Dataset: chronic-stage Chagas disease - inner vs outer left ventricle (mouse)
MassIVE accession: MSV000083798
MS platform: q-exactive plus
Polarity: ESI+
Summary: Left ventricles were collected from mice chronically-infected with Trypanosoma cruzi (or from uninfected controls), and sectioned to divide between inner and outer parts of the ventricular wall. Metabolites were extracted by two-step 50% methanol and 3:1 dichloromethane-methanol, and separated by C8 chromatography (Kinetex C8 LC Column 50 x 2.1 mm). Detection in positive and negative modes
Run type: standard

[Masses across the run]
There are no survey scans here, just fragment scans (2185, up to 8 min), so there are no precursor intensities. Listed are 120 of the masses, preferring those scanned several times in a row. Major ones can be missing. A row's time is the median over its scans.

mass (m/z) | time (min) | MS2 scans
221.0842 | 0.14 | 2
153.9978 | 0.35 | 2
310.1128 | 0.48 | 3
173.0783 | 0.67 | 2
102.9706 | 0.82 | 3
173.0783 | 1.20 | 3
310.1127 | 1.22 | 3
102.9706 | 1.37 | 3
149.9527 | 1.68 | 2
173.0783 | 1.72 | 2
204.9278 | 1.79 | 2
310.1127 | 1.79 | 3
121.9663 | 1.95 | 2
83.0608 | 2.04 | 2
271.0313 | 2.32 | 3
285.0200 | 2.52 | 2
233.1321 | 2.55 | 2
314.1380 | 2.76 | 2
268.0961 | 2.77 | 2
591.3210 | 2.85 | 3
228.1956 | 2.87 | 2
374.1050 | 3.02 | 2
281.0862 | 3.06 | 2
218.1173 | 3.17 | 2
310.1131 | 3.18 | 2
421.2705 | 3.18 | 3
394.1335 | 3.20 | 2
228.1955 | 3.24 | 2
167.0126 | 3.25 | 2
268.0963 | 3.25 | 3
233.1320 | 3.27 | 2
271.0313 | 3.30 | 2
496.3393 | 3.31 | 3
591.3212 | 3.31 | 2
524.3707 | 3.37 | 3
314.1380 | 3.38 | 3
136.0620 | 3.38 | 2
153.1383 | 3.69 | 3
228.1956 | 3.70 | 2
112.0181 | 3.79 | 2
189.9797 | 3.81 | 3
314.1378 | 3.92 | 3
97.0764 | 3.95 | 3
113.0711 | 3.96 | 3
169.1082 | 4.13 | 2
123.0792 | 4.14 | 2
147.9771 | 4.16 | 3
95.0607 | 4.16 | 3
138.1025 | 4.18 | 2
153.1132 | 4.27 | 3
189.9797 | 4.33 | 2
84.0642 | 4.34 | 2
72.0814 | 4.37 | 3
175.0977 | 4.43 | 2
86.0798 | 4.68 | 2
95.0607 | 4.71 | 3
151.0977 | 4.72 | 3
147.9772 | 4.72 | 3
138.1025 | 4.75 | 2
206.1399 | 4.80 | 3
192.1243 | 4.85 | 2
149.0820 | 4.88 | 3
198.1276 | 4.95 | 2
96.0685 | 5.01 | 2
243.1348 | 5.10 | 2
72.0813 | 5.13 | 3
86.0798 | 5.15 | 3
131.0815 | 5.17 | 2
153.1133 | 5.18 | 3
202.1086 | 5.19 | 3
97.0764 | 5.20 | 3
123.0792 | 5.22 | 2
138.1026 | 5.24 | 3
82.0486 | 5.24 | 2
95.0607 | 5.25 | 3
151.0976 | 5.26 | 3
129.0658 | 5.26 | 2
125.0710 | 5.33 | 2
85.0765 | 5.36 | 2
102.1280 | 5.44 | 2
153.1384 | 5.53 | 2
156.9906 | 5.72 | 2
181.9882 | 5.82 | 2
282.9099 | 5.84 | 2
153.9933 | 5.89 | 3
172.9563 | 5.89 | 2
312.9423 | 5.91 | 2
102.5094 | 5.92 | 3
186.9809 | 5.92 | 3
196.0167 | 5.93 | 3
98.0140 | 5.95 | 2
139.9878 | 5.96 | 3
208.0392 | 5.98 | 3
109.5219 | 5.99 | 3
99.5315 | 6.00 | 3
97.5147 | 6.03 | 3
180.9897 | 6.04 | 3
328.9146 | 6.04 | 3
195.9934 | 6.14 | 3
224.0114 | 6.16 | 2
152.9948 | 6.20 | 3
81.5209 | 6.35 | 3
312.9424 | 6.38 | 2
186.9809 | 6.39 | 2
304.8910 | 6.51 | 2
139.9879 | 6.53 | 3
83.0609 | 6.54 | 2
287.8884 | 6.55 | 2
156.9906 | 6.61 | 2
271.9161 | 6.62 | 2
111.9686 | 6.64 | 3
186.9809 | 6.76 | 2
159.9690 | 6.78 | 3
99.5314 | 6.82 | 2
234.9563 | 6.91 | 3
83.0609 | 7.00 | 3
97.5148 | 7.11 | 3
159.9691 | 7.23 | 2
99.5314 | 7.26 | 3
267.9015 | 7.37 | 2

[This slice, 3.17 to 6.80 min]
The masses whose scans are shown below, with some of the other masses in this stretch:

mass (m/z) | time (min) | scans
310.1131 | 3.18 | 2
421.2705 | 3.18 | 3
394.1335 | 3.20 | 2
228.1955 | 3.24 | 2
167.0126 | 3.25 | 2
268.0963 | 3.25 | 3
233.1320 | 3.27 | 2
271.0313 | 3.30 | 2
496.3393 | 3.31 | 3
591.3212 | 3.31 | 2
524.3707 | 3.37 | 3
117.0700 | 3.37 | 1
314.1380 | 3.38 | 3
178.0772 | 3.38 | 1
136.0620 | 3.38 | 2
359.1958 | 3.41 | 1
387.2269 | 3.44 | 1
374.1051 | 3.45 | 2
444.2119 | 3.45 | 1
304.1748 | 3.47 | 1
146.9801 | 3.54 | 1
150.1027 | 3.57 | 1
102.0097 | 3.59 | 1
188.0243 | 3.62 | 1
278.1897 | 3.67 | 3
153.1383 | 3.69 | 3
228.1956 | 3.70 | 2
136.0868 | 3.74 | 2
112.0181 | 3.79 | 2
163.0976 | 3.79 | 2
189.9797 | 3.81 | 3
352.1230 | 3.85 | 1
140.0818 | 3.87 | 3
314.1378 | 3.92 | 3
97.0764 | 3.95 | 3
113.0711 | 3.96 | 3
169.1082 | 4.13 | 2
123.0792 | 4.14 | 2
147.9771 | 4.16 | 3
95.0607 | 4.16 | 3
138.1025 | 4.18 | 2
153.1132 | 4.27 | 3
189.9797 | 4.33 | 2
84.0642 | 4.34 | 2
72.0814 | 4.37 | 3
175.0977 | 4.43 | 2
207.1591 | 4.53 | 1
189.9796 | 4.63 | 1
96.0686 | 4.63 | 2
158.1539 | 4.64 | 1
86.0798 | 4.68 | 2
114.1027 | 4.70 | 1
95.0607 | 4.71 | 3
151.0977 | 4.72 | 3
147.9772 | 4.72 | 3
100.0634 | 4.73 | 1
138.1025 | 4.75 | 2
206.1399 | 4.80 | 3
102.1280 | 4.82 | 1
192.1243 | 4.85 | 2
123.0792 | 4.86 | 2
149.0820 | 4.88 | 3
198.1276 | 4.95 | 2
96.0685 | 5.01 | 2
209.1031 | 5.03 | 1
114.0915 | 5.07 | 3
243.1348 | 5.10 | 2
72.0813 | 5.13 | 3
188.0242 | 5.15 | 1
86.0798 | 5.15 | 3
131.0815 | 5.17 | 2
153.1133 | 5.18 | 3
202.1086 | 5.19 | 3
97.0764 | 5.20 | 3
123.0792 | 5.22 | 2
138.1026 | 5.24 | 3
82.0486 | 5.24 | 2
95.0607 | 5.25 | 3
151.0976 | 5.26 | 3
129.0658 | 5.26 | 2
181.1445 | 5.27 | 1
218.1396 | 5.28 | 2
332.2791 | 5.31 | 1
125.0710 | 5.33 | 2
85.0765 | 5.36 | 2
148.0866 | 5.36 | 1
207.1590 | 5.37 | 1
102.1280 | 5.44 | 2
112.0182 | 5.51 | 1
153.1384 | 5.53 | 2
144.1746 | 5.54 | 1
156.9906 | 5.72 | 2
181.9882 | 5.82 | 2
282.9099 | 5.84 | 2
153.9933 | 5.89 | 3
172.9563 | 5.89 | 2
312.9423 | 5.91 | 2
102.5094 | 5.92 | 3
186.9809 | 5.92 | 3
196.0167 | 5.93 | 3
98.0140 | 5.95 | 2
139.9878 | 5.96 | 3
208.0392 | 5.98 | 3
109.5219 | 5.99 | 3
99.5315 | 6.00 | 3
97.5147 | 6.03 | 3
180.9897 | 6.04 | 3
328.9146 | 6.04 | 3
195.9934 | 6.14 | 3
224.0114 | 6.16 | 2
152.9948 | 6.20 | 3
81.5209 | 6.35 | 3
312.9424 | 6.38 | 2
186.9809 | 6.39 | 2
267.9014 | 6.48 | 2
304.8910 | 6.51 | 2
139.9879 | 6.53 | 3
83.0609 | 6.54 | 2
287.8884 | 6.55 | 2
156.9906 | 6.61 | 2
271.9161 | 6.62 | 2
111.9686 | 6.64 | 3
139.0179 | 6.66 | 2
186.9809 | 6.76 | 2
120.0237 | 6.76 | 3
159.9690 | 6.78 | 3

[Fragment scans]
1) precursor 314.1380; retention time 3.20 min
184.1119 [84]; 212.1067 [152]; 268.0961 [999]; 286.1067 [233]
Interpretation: C18H19NO4, seen as [M+H]+; assigned to Coumarin 314, CCOC(=O)c1cc2cc3c4c(c2oc1=O)CCCN4CCC3. Estimated probability 0.90. Likely class: Coumarins and derivatives.
Peak formulas, by exact mass: 184.1119 C13H14N+; 212.1067 C14H14NO+; 268.0961 C16H14NO3+ loss of C2H6O; 286.1067 C16H16NO4+ loss of C2H4
Possible structures for C18H19NO4 [M+H]+ (probability): Coumarin 314, CCOC(=O)c1cc2cc3c4c(c2oc1=O)CCCN4CCC3: 90%; none of these: 10%

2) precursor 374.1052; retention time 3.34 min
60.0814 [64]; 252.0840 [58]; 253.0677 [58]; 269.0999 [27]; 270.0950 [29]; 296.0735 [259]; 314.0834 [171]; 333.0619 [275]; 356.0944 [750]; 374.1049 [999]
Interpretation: Ion C13H21NNaO10+, likely [M+Na]+ of C13H21NO10; structure open. Estimated probability 0.96. Likely class: Organooxygen compounds.
Peak formulas, by exact mass: 60.0814 C3H10N+; 252.0840 C10H15NNaO5+; 253.0677 C10H14NaO6+; 296.0735 C11H15NNaO7+ loss of C2H6O3; 356.0944 C13H19NNaO9+ loss of H2O; 374.1049 precursor
Possible structures for C13H21NO10 [M+Na]+ (probability): N-Acetyl-9-O-acetylneuraminic acid, CC(=O)NC1C(O)CC(O)(C(=O)O)OC1C(O)C(O)COC(C)=O: 24%; CC(=O)NC1C(OC(C)=O)CC(O)(C(=O)O)OC1C(O)C(O)CO: 15%; 7-O-Acetyl-N-acetylneuraminic acid, CC(=O)NC1C(O)CC(O)(C(=O)O)OC1C(OC(C)=O)C(O)CO: 8%; CC(=O)N(C(C)=O)C1C(O)CC(O)(C(=O)O)OC1C(O)C(O)CO: 4%; CC(=O)NC1C(O)CC(O)(C(=O)O)OC1C(O)C(CO)OC(C)=O: 3%; none of these: 46%

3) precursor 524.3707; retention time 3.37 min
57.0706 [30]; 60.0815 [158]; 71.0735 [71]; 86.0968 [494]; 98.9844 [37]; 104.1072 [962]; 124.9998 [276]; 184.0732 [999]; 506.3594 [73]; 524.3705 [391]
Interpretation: Fragments are those of a lysophosphatidylcholine. Mass fits LPC 18:0, C26H54NO7P, as [M+H]+. The spectrum gives chain length, not branching or attachment site.
Peak formulas, by exact mass: 60.0815 C3H10N+; 86.0968 C5H12N+; 104.1072 C5H14NO+; 124.9998 C2H6O4P+; 184.0732 C5H15NO4P+; 506.3594 C26H53NO6P+ loss of H2O; 524.3705 precursor

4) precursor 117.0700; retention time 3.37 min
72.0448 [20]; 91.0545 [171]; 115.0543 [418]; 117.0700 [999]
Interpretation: The ion is C9H9+.

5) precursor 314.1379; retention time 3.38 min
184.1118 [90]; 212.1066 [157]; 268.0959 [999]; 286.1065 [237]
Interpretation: C18H19NO4, seen as [M+H]+; assigned to Coumarin 314, CCOC(=O)c1cc2cc3c4c(c2oc1=O)CCCN4CCC3. Estimated probability 0.90. Likely class: Coumarins and derivatives.
Peak formulas, by exact mass: 184.1118 C13H14N+; 212.1066 C14H14NO+; 268.0959 C16H14NO3+ loss of C2H6O; 286.1065 C16H16NO4+ loss of C2H4
Possible structures for C18H19NO4 [M+H]+ (probability): Coumarin 314, CCOC(=O)c1cc2cc3c4c(c2oc1=O)CCCN4CCC3: 90%; none of these: 10%

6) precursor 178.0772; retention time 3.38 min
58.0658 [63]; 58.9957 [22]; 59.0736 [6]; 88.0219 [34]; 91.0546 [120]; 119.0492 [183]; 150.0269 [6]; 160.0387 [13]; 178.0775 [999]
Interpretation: No annotation.

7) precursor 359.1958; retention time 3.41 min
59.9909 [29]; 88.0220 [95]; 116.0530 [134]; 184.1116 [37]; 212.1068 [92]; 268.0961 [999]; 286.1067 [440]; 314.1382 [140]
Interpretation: Best ion formula, uncertain: C20H27N2O4+. Some main peaks are unassigned, so the spectrum may be mixed.

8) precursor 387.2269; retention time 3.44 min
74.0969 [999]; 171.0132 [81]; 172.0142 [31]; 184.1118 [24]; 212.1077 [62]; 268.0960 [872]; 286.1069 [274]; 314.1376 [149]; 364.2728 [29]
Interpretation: Ion C22H31N2O4+, likely [M+H]+ of C22H30N2O4; structure open. Estimated probability 0.88.
Peak formulas, by exact mass: 74.0969 C4H12N+; 212.1077 C14H14NO+; 286.1069 C16H16NO4+

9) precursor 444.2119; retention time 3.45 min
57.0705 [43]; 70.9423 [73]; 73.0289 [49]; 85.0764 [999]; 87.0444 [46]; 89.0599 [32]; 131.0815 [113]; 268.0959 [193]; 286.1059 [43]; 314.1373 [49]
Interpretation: Fragments with one fitting formula: 131.0815 C5H11N2O2+, 85.0764 C4H9N2+.

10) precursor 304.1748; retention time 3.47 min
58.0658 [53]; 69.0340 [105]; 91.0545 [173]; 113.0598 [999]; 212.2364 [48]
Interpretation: [M+NH4]+ of C14H22O6, probably C=C(C)C(=O)OCCOCCOCCOC(=O)C(=C)C. Estimated probability 0.75. Likely class: Carboxylic acids and derivatives.
Peak formulas, by exact mass: 69.0340 C4H5O+; 91.0545 C7H7+; 113.0598 C6H9O2+
Possible structures for C14H22O6 [M+NH4]+ (probability): C=C(C)C(=O)OCCOCCOCCOC(=O)C(=C)C: 75%; none of these: 25%

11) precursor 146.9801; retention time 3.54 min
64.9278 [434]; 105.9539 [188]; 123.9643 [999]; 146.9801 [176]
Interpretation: Reads as magnesium adduct ion (MgC2H4N2O2Cl+). Estimated probability 0.69.

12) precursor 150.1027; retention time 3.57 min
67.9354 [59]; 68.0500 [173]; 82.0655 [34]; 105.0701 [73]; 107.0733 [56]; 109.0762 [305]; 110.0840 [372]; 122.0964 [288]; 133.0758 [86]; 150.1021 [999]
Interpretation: Best ion formula, uncertain: C8H12N3+. The call may need more than this one scan. Estimated probability 0.64.
Peak formulas, by exact mass: 68.0500 C4H6N+ loss of C4H6N2; 82.0655 C5H8N+ loss of C3H4N2; 107.0733 C7H9N+•; 109.0762 C6H9N2+ loss of C2H3N; 133.0758 C8H9N2+ loss of NH3; 150.1021 precursor

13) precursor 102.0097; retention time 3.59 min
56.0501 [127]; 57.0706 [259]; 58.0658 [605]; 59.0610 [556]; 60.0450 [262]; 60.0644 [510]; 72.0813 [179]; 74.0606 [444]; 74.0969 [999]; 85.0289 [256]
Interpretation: No confident match or formula.

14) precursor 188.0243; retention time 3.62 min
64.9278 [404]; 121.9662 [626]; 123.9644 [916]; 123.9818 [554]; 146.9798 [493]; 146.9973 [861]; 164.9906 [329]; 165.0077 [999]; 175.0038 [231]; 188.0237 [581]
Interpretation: Reads as iron adduct ion (FeC5H12N2O2+). Estimated probability 0.81.

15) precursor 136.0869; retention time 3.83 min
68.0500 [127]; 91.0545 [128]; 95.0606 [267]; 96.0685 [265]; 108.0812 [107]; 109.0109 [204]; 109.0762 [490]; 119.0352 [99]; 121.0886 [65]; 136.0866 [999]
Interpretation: The ion is C7H10N3+. Estimated probability 1.00.
Peak formulas, by exact mass: 68.0500 C4H6N+ loss of C3H4N2; 95.0606 C5H7N2+ loss of C2H3N; 109.0762 C6H9N2+ loss of HCN; 136.0866 precursor

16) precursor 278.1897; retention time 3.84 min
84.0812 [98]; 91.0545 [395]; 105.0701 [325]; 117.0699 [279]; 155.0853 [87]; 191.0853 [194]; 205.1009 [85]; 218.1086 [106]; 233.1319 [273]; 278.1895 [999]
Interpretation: C20H23N, seen as [M+H]+. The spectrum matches Amitriptyline, CN(C)CCC=C1c2ccccc2CCc2ccccc21 (MSI level 2). Stereochemistry is not determined. Belongs to Benzenoids / Dibenzocycloheptenes.
Peak formulas, by exact mass: 84.0812 C5H10N+; 91.0545 C7H7+ benzyl/tropylium; 105.0701 C8H9+; 117.0699 C9H9+; 155.0853 C12H11+; 191.0853 C15H11+ loss of C5H13N; 205.1009 C16H13+ loss of C4H11N; 218.1086 C17H14+•; 233.1319 C18H17+ loss of C2H7N; 278.1895 precursor

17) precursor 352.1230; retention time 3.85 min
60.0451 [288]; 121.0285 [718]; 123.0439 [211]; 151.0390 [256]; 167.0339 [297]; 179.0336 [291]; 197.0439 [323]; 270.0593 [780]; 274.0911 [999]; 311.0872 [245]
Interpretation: Ion C13H22NO10+, likely [M+H]+ of C13H21NO10; structure open. Estimated probability 0.98.
Peak formulas, by exact mass: 60.0451 C2H6NO+; 121.0285 C7H5O2+; 123.0439 C7H7O2+; 151.0390 C8H7O3+; 167.0339 C8H7O4+; 179.0336 C9H7O4+
Possible structures for C13H21NO10 [M+H]+ (probability): N-Acetyl-9-O-acetylneuraminic acid, CC(=O)NC1C(O)CC(O)(C(=O)O)OC1C(O)C(O)COC(C)=O: 11%; CC(=O)NC1C(OC(C)=O)CC(O)(C(=O)O)OC1C(O)C(O)CO: 4%; 7-O-Acetyl-N-acetylneuraminic acid, CC(=O)NC1C(O)CC(O)(C(=O)O)OC1C(OC(C)=O)C(O)CO: 4%; none of these: 81%

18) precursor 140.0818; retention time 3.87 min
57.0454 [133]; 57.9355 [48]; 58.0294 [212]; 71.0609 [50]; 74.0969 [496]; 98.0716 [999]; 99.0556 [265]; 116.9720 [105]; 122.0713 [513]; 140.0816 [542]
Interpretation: Ion C6H10N3O+, likely [M+H]+ of C6H9N3O; structure open. Estimated probability 0.93. Likely class: Organonitrogen compounds.
Peak formulas, by exact mass: 57.0454 C2H5N2+ loss of C4H5NO; 58.0294 C2H4NO+ loss of C4H6N2; 71.0609 C3H7N2+ loss of C3H3NO; 98.0716 C4H8N3+ loss of C2H2O; 99.0556 C4H7N2O+ loss of C2H3N; 122.0713 C6H8N3+ loss of H2O; 140.0816 precursor

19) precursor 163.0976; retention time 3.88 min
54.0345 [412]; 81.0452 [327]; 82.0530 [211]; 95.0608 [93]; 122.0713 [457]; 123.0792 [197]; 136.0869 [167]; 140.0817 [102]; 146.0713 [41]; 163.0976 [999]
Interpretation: The ion is C8H11N4+. Estimated probability 1.00.
Peak formulas, by exact mass: 54.0345 C3H4N+; 81.0452 C4H5N2+ loss of C4H6N2; 95.0608 C5H7N2+ loss of C3H4N2; 122.0713 C6H8N3+ loss of C2H3N; 123.0792 C6H9N3+•; 136.0869 C7H10N3+ loss of HCN; 146.0713 C8H8N3+ loss of NH3; 163.0976 precursor

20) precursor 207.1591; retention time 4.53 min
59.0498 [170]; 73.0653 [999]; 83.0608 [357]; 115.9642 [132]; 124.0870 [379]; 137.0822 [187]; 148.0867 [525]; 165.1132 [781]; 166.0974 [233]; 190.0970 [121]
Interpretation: Ion C10H23O4+, likely [M+H]+ of C10H22O4; structure open.

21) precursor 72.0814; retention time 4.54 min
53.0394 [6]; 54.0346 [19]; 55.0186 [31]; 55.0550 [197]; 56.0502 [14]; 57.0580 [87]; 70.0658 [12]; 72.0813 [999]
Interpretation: Ion C4H10N+, likely [M+H]+ of C4H9N; structure open. Estimated probability 0.90.
Peak formulas, by exact mass: 55.0550 C4H7+ loss of NH3; 56.0502 C3H6N+ loss of CH4; 72.0813 precursor
Possible structures for C4H9N [M+H]+ (probability): Pyrrolidine, C1CCNC1: 43%; 3-Buten-1-amine, C=CCCN: 8%; cyclopropyl(methanidyl)azanium, [CH2-][NH2+]C1CC1: 3%; none of these: 46%

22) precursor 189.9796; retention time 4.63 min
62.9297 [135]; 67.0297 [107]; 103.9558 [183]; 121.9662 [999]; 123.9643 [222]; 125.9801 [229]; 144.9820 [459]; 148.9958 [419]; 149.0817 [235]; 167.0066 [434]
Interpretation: No annotation.

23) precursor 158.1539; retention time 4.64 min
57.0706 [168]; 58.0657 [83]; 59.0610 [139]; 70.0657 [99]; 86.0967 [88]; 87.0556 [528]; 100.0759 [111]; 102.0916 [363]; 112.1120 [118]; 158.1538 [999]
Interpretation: Ion C9H20NO+, likely [M+H]+ of C9H19NO; structure open. Estimated probability 0.78.
Peak formulas, by exact mass: 57.0706 C4H9+; 58.0657 C3H8N+; 70.0657 C4H8N+ loss of C5H12O; 86.0967 C5H12N+ loss of C4H8O; 100.0759 C5H10NO+ loss of C4H10; 102.0916 C5H12NO+ loss of C4H8; 112.1120 C7H14N+ loss of C2H6O; 158.1538 precursor

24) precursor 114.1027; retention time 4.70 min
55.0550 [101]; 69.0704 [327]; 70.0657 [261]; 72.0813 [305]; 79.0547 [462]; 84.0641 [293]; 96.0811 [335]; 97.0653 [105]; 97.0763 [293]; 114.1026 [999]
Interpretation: Best ion formula, uncertain: C5H12N3+.

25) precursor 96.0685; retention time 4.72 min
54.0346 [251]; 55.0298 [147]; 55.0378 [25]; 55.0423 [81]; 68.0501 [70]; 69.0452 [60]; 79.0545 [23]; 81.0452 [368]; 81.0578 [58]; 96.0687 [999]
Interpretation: Fragments with one fitting formula: 81.0452 C4H5N2+, 69.0452 C3H5N2+, 68.0501 C4H6N+, 55.0298 C2H3N2+, 54.0346 C3H4N+.

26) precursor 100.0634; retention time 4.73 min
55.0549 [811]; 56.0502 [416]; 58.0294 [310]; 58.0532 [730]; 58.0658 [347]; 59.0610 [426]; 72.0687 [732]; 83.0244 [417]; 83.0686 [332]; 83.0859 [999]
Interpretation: Neutral losses: CO to 72.0687, C2H2O to 58.0532. Fragments with one fitting formula: 59.0610 C2H7N2+, 58.0658 C3H8N+, 58.0294 C2H4NO+, 56.0502 C3H6N+, 55.0549 C4H7+.

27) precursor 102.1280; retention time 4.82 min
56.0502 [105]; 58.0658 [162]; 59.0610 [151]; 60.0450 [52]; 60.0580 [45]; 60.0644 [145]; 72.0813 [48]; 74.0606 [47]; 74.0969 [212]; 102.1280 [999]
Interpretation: Ion C6H16N+, likely [M+H]+ of C6H15N; structure open.

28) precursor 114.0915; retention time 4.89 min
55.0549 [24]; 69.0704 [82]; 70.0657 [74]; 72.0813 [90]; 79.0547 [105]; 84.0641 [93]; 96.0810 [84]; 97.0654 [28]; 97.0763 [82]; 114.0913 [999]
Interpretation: Tentatively Caprolactam, OC1=NCCCCC1 (C6H11NO, [M+H]+). Estimated probability 0.69.
Peak formulas, by exact mass: 55.0549 C4H7+ loss of C2H5NO; 69.0704 C5H9+ loss of CH3NO; 70.0657 C4H8N+ loss of C2H4O; 72.0813 C4H10N+ loss of C2H2O; 79.0547 C6H7+ loss of H2O + NH3; 96.0810 C6H10N+ loss of H2O; 97.0654 C6H9O+ loss of NH3; 114.0913 precursor
Possible structures for C6H11NO [M+H]+ (probability): Caprolactam, OC1=NCCCCC1: 69%; 3-iminohexan-2-one, CCCC(=N)C(C)=O: 5%; none of these: 26%

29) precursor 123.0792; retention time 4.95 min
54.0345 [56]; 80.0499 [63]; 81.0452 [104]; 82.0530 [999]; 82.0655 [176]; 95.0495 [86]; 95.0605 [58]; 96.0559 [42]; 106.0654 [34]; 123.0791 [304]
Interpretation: Fragments with one fitting formula: 95.0605 C5H7N2+, 95.0495 C6H7O+, 82.0655 C5H8N+, 81.0452 C4H5N2+, 80.0499 C5H6N+, 54.0345 C3H4N+.

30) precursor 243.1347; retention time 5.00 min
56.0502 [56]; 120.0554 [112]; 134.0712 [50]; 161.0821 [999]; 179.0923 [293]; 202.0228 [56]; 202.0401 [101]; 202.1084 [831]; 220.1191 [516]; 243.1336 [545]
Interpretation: Fragments with one fitting formula: 134.0712 C7H8N3+, 120.0554 C6H6N3+, 56.0502 C3H6N+.

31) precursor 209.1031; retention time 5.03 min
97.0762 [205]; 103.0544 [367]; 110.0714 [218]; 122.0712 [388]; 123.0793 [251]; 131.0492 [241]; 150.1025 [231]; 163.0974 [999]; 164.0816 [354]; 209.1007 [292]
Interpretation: Ion C9H13N4O2+, likely [M+H]+ of C9H12N4O2; structure open. Estimated probability 0.80.
Peak formulas, by exact mass: 97.0762 C5H9N2+; 110.0714 C5H8N3+ loss of C4H5NO2; 122.0712 C6H8N3+ loss of C3H5NO2; 123.0793 C6H9N3+•; 150.1025 C8H12N3+ loss of CHNO2; 163.0974 C8H11N4+ loss of CH2O2; 164.0816 C8H10N3O+ loss of CH3NO

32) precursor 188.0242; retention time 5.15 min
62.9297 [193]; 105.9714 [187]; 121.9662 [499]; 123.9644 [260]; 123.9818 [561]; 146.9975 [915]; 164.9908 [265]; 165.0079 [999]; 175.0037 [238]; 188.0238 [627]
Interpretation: Reads as iron adduct ion (FeC5H12N2O2+). Estimated probability 0.81.

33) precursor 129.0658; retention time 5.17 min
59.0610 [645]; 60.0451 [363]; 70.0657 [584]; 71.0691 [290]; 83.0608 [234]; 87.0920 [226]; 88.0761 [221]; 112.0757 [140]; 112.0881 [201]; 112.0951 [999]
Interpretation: The ion is C5H9N2O2+.

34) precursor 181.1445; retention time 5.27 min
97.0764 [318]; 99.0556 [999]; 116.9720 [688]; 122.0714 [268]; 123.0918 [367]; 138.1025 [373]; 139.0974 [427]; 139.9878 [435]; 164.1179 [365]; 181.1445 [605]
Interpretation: Best ion formula, uncertain: C9H17N4+. Estimated probability 0.68.
Peak formulas, by exact mass: 97.0764 C5H9N2+ loss of C4H8N2; 122.0714 C6H8N3+ loss of C3H9N; 123.0918 C7H11N2+ loss of C2H6N2; 138.1025 C7H12N3+ loss of C2H5N; 139.0974 C6H11N4+ loss of C3H6; 164.1179 C9H14N3+ loss of NH3; 181.1445 precursor

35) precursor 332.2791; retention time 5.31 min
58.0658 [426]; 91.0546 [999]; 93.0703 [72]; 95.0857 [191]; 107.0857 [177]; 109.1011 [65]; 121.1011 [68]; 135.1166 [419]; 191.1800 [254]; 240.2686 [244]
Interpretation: Best ion formula, uncertain: C18H38NO4+. The call may need more than this one scan. Estimated probability 0.63.
Peak formulas, by exact mass: 91.0546 C7H7+; 93.0703 C7H9+; 95.0857 C7H11+; 107.0857 C8H11+; 109.1011 C8H13+; 121.1011 C9H13+; 135.1166 C10H15+; 240.2686 C16H34N+ loss of C2H4O4

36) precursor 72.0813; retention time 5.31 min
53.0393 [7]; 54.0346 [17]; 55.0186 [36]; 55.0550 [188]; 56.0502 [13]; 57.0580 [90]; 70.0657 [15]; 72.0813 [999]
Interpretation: Ion C4H10N+, likely [M+H]+ of C4H9N; structure open. Estimated probability 0.90.
Peak formulas, by exact mass: 55.0550 C4H7+ loss of NH3; 56.0502 C3H6N+ loss of CH4; 72.0813 precursor
Possible structures for C4H9N [M+H]+ (probability): Pyrrolidine, C1CCNC1: 43%; 3-Buten-1-amine, C=CCCN: 8%; cyclopropyl(methanidyl)azanium, [CH2-][NH2+]C1CC1: 3%; none of these: 46%

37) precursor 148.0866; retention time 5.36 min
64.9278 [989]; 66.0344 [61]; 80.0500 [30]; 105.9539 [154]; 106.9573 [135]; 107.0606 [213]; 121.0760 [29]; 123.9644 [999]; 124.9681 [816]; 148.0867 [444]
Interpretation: Best ion formula, uncertain: C8H10N3+. Some main peaks are unassigned, so the spectrum may be mixed.

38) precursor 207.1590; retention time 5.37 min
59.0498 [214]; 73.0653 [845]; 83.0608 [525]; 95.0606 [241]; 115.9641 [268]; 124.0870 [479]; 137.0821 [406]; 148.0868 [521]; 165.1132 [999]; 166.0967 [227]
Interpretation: Best ion formula, uncertain: C10H23O4+.

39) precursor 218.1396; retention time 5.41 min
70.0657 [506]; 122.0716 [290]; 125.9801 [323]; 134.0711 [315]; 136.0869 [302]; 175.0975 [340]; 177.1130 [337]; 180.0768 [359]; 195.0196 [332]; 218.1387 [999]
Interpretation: Fragments with one fitting formula: 136.0869 C7H10N3+, 134.0711 C7H8N3+, 122.0716 C6H8N3+, 70.0657 C4H8N+. Often a marker: 70.0657 (proline immonium); isomers are possible.

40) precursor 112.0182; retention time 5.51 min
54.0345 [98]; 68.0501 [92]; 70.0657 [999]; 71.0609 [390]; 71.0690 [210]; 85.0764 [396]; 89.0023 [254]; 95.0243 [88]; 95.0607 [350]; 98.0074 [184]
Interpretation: No annotation.

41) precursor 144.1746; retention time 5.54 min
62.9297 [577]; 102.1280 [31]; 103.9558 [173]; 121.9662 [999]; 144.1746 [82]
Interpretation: Best ion formula, uncertain: C9H22N+. Some main peaks are unassigned, so the spectrum may be mixed.

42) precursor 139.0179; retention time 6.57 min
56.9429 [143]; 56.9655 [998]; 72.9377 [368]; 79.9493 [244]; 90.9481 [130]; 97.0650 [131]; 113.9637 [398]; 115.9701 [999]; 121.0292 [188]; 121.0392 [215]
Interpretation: Reads as inorganic or metal-containing ion. This scan alone may not settle the call. Estimated probability 0.78.

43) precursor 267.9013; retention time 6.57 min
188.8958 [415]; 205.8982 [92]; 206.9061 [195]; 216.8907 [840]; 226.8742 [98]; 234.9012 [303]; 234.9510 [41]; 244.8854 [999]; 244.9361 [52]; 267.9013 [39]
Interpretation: Reads as inorganic or metal-containing ion. Estimated probability 0.80.

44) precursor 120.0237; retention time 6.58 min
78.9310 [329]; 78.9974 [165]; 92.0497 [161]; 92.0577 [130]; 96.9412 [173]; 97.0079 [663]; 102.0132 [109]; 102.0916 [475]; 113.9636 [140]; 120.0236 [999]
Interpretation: Neutral losses: H2O to 102.0132.

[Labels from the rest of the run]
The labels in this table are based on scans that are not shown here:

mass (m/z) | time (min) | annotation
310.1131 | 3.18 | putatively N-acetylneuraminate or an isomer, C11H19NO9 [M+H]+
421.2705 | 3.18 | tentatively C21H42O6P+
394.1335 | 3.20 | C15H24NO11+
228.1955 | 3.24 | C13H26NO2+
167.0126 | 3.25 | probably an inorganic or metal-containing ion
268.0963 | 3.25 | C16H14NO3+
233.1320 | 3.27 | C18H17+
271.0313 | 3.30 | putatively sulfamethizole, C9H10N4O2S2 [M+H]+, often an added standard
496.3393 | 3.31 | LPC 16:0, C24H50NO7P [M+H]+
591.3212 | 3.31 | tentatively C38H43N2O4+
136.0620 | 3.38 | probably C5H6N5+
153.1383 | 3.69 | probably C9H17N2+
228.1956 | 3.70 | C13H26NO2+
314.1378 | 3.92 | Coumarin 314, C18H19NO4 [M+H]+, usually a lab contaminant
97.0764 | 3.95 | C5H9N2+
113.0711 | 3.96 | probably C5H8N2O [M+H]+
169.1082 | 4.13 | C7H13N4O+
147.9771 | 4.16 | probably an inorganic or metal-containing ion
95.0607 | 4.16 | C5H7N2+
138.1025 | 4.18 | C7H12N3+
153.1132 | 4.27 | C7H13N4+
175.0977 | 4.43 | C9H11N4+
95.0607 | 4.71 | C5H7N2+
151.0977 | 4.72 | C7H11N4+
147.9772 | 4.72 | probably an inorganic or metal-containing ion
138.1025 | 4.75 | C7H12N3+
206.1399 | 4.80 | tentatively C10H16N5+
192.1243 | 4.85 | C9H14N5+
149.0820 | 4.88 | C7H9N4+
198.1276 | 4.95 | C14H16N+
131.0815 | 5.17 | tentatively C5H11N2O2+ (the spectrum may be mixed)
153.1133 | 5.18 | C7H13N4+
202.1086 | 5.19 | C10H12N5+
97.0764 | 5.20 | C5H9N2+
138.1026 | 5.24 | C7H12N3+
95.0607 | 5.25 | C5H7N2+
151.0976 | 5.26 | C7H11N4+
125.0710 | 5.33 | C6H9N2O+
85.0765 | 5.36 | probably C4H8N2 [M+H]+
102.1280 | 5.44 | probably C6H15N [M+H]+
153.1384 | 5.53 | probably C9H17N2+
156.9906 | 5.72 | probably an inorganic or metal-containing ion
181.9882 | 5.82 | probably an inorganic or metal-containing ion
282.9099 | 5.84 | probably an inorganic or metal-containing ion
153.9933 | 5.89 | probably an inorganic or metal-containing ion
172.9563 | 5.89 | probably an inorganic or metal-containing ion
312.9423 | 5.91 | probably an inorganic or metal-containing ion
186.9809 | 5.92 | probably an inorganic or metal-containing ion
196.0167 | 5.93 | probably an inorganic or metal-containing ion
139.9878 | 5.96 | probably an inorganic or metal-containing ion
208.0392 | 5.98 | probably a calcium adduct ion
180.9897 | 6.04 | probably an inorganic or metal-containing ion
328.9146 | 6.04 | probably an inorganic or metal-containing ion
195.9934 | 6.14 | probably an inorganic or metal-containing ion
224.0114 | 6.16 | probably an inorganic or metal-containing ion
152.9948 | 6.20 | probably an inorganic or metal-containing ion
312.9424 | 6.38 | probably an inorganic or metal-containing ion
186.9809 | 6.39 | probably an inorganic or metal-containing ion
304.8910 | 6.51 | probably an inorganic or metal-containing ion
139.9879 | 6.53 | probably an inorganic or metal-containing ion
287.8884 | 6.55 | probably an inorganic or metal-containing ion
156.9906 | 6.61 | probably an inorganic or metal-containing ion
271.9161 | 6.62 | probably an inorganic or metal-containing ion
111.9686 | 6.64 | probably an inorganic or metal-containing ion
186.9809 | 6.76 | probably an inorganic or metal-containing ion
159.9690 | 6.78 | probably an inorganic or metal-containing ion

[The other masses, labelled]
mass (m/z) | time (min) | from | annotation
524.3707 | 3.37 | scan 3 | LPC 18:0, C26H54NO7P [M+H]+
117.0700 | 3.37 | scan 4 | probably C9H9+
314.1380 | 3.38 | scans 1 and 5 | Coumarin 314, C18H19NO4 [M+H]+, usually a lab contaminant
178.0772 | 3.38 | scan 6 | unlabelled
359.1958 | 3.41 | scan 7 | tentatively C20H27N2O4+ (the spectrum may be mixed)
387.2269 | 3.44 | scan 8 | probably C22H30N2O4 [M+H]+
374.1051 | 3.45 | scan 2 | probably C13H21NO10 [M+Na]+
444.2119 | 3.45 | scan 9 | unlabelled
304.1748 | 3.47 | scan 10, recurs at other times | likely C=C(C)C(=O)OCCOCCOCCOC(=O)C(=C)C, C14H22O6 [M+NH4]+, usually a lab contaminant (perhaps background, or a peak's tail)
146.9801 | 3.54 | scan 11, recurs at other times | probably a magnesium adduct ion (perhaps background, or a peak's tail)
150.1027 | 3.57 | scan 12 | tentatively C8H12N3+
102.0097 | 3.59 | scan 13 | unlabelled
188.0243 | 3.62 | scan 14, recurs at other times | probably an iron adduct ion (perhaps background, or a peak's tail)
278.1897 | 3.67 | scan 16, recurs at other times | putatively Amitriptyline, C20H23N [M+H]+ (perhaps background, or a peak's tail)
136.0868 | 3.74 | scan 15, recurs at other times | C7H10N3+ (perhaps background, or a peak's tail)
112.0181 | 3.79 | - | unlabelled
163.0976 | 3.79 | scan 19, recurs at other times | C8H11N4+ (perhaps background, or a peak's tail)
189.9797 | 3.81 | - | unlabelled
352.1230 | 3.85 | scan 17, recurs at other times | probably C13H21NO10 [M+H]+ (perhaps background, or a peak's tail)
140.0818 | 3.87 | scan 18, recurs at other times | probably C6H9N3O [M+H]+ (perhaps background, or a peak's tail)
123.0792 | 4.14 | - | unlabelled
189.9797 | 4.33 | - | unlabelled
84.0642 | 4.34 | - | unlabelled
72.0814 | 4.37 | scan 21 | probably C4H9N [M+H]+
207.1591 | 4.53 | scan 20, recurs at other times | probably C10H22O4 [M+H]+ (perhaps background, or a peak's tail)
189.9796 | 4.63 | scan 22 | unlabelled
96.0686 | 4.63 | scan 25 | unlabelled
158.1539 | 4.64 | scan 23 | probably C9H19NO [M+H]+
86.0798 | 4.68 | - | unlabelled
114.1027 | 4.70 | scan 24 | tentatively C5H12N3+
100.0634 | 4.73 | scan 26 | unlabelled
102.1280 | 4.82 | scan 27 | probably C6H15N [M+H]+
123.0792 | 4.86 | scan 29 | unlabelled
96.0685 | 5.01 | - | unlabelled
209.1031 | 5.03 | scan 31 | probably C9H12N4O2 [M+H]+
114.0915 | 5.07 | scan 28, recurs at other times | tentatively Caprolactam, C6H11NO [M+H]+, usually a lab contaminant (perhaps background, or a peak's tail)
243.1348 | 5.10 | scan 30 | unlabelled
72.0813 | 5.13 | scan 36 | probably C4H9N [M+H]+
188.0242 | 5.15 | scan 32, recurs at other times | probably an iron adduct ion (perhaps background, or a peak's tail)
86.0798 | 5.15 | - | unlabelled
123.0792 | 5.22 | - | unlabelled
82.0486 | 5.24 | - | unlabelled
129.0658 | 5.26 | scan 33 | probably C5H9N2O2+
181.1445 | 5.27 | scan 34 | tentatively C9H17N4+
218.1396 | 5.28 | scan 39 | unlabelled
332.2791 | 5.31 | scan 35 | tentatively C18H38NO4+
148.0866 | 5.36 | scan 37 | tentatively C8H10N3+ (the spectrum may be mixed)
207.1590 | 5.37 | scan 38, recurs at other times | tentatively C10H23O4+ (perhaps background, or a peak's tail)
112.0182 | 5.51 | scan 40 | unlabelled
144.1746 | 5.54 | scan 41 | tentatively C9H22N+ (the spectrum may be mixed)
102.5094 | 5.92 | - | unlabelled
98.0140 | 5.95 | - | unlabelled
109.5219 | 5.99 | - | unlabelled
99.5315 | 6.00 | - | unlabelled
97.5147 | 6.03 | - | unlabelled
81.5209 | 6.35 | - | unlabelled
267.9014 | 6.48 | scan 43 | probably an inorganic or metal-containing ion
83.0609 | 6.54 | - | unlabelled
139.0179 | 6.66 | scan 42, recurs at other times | probably an inorganic or metal-containing ion (perhaps background, or a peak's tail)
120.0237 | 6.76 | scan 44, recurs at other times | unlabelled (perhaps background, or a peak's tail)